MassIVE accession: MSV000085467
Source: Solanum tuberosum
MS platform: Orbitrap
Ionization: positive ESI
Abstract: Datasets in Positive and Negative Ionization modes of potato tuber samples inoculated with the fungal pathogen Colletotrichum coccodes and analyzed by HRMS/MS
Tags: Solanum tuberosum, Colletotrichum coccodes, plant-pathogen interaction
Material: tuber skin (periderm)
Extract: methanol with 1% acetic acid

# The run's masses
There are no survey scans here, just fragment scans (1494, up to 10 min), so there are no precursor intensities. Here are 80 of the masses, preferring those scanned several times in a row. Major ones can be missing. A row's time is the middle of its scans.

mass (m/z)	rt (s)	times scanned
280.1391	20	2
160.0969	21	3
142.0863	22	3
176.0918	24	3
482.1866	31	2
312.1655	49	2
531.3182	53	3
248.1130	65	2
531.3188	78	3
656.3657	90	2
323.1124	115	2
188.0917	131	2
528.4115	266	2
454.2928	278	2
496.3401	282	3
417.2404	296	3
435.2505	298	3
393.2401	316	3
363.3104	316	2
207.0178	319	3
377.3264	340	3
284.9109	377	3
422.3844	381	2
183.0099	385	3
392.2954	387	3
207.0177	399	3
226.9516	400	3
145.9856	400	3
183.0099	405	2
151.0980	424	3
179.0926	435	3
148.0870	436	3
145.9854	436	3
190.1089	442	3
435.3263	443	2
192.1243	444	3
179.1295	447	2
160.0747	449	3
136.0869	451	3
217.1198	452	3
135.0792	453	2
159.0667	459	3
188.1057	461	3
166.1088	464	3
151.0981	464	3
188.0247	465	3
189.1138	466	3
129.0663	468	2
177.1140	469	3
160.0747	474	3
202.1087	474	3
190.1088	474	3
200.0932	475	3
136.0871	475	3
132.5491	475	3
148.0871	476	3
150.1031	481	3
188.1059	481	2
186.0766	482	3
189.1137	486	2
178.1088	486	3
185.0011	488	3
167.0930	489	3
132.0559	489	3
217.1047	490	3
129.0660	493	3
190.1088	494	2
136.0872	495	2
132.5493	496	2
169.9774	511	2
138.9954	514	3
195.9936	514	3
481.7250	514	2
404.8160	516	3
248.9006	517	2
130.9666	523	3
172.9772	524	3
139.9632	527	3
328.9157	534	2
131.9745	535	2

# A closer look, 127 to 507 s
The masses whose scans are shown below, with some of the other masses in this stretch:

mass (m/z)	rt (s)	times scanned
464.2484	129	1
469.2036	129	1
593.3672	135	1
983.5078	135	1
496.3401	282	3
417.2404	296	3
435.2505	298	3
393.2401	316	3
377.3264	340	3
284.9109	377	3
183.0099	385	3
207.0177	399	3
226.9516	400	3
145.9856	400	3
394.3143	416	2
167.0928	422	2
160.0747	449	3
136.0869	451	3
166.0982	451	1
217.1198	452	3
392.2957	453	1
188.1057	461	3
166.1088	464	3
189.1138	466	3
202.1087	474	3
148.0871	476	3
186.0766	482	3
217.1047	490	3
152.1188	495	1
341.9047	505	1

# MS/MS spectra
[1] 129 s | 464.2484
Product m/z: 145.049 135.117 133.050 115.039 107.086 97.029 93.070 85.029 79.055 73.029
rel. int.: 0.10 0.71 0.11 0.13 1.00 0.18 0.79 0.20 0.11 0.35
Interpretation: Level 3: C21H34O10 | [M+NH4]+ | CC1(C)C2CC=C(COC3OC(COC4OCC(O)(CO)C4O)C(O)C(O)C3O)C1C2 or isomer The spectrum does not separate it from [(1S,5R)-6,6-Dimethylbicyclo[3.1.1]hept-2-en-2-yl]methyl 6-O-alpha-L-arabinopyranosyl-beta-D-glucopyranoside (CC1(C)C2CC=C(COC3OC(COC4OCC(O)C(O)C4O)C(O)C(O)C3O)C1C2).
Peak assignments:
  73.029 = C3H5O2+
  79.055 = C6H7+
  85.029 = C4H5O2+
  93.070 = C7H9+
  97.029 = C5H5O2+
  107.086 = C8H11+
  115.039 = C5H7O3+
  133.050 = C5H9O4+
  135.117 = C10H15+
  145.049 = C6H9O4+

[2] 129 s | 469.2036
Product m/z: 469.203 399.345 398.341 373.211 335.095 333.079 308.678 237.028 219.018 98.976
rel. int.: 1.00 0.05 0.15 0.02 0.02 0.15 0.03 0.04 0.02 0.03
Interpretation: Comes out with scan 1, and the two masses fit one molecule, C21H34O10, as [M+NH4]+ there and [M+Na]+ here. The ion is then C21H34NaO10+.

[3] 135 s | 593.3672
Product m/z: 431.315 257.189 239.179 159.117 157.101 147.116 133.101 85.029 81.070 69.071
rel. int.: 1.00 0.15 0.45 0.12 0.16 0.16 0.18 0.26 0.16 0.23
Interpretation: Likely formula C33H52O9 ([M+H]+, ion C33H53O9+). (p = 0.83).
Peak assignments:
  69.071 = C5H9+
  81.070 = C6H9+
  85.029 = C4H5O2+
  133.101 = C10H13+
  147.116 = C11H15+
  157.101 = C12H13+
  159.117 = C12H15+
  239.179 = C18H23+
  431.315 = C27H43O4+

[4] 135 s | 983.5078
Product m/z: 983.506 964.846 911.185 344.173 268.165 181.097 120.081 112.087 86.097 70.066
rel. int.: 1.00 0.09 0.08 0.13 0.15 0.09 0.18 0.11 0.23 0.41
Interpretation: Best ion formula, uncertain: C49H67N12O10+. (p = 0.58).
Peak assignments:
  70.066 = C4H8N+
  86.097 = C5H12N+
  112.087 = C5H10N3+
  120.081 = C8H10N+
  181.097 = C9H13N2O2+
  268.165 = C11H20N6O2+•
  344.173 = C17H22N5O3+
  983.506 = precursor

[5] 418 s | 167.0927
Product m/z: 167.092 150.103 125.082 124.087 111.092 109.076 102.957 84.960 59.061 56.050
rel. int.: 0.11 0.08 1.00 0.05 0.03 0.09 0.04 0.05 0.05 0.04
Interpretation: Likely formula C7H10N4O ([M+H]+, ion C7H11N4O+). (p = 0.90). Likely class: Organonitrogen compounds.
Peak assignments:
  59.061 = C2H7N2+
  109.076 = C6H9N2+ loss of CH2N2O
  124.087 = C6H10N3+ loss of HNCO
  125.082 = C5H9N4+ loss of C2H2O
  167.092 = precursor
Structure candidates for C7H10N4O [M+H]+, most likely first:
  CC(=O)Nc1nc(C)nc(C)n1 (in silico), p=0.09
  CC(=O)Nc1nnc(C)c(C)n1 (in silico), p=0.05
  N-(4-amino-2-methylpyrimidin-5-yl)acetamide, CC(=O)Nc1cnc(C)nc1N, p=0.04
  none of these, p=0.82

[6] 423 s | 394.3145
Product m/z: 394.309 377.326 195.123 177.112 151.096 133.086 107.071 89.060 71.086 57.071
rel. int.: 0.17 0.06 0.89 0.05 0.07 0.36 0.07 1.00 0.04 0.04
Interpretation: Likely formula C20H40O6 ([M+NH4]+, ion C20H44NO6+). (p = 0.90). Likely class: Carboxylic acids and derivatives.
Peak assignments:
  89.060 = C4H9O2+
  107.071 = C4H11O3+
  133.086 = C6H13O3+
  151.096 = C6H15O4+
  177.112 = C8H17O4+
  195.123 = C8H19O5+
Structure candidates for C20H40O6 [M+NH4]+, most likely first:
  CCCCCCCCCCCOCCOCCOCCOCCOC=O (in silico), p=0.11
  CCCCCCCCC=COCCOCCOCCOCCOCCO (in silico), p=0.03
  none of these, p=0.86

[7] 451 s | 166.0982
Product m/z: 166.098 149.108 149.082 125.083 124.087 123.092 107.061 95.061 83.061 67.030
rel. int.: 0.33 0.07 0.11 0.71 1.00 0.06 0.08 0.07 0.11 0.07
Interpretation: Likely formula C8H11N3O ([M+H]+, ion C8H12N3O+). (p = 0.86).
Peak assignments:
  67.030 = C3H3N2+ loss of C5H9NO
  83.061 = C4H7N2+ loss of C4H5NO
  95.061 = C5H7N2+ loss of C3H5NO
  107.061 = C6H7N2+ loss of C2H5NO
  123.092 = C7H11N2+ loss of HNCO
  124.087 = C6H10N3+ loss of C2H2O
  166.098 = precursor
Structure candidates for C8H11N3O [M+H]+, most likely first:
  N-(2,5-dimethylpyrimidin-4-yl)acetamide, CC(=O)Nc1nc(C)ncc1C (in silico), p=0.09
  CC(=O)Nc1cnc(C)nc1C (in silico), p=0.04
  CC(=O)Nc1nc(C)cnc1C (in silico), p=0.04
  none of these, p=0.83

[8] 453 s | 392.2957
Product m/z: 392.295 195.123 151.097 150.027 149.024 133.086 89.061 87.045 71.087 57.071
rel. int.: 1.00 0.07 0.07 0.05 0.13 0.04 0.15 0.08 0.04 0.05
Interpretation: Low-mass fragments fit 87.045 C4H7O2+. No confident formula. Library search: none.

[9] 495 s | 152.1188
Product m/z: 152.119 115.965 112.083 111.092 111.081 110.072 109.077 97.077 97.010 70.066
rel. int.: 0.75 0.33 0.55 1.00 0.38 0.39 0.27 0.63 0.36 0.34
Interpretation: Best ion formula, uncertain: C8H14N3+. The call may need more than this one scan. (p = 0.74).
Peak assignments:
  70.066 = C4H8N+ loss of C4H6N2
  97.077 = C5H9N2+ loss of C3H5N
  109.077 = C6H9N2+ loss of C2H5N
  110.072 = C5H8N3+ loss of C3H6
  111.092 = C6H11N2+ loss of C2H3N
  152.119 = precursor

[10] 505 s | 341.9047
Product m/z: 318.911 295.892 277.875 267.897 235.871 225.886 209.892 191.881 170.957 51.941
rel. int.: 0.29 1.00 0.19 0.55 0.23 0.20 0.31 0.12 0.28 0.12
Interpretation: Likely inorganic or metal-containing ion. (p = 0.80)

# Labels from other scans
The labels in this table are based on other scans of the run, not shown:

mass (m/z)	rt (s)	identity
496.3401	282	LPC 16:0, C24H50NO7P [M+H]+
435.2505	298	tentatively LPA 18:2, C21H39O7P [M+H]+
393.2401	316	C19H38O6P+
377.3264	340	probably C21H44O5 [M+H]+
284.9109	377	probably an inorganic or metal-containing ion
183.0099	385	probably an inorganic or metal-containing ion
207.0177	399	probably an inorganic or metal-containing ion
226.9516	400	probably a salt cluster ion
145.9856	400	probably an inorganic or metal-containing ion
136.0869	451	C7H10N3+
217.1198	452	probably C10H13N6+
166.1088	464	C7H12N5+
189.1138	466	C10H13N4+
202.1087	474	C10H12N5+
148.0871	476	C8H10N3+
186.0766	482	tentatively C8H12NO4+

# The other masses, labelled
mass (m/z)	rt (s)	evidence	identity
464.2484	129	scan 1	tentatively CC1(C)C2CC=C(COC3OC(COC4OCC(O)(CO)C4O)C(O)C(O)C3O)C1C2 or an isomer, C21H34O10 [M+NH4]+
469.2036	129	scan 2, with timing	probably [M+Na]+ of the molecule that gives 464.2484 (C21H34O10)
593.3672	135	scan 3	probably C33H52O9 [M+H]+
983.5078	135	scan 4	tentatively C49H67N12O10+
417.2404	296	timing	probably [M+H-H2O]+ of the molecule that gives 435.2505 (tentatively LPA 18:2)
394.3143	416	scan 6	probably C20H40O6 [M+NH4]+
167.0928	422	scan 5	probably C7H10N4O [M+H]+
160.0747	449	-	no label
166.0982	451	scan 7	probably C8H11N3O [M+H]+
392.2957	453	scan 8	no label
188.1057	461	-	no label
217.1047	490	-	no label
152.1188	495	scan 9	tentatively C8H14N3+
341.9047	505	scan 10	probably an inorganic or metal-containing ion

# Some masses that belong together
- At 129 s, 2 masses probably come from one molecule, tentatively CC1(C)C2CC=C(COC3OC(COC4OCC(O)(CO)C4O)C(O)C(O)C3O)C1C2 or an isomer (C21H34O10): 464.2484 [M+NH4]+ and 469.2036 [M+Na]+.
- At 298 s, 2 masses probably come from one molecule, tentatively LPA 18:2 (C21H39O7P): 435.2505 [M+H]+ and 417.2404 [M+H-H2O]+.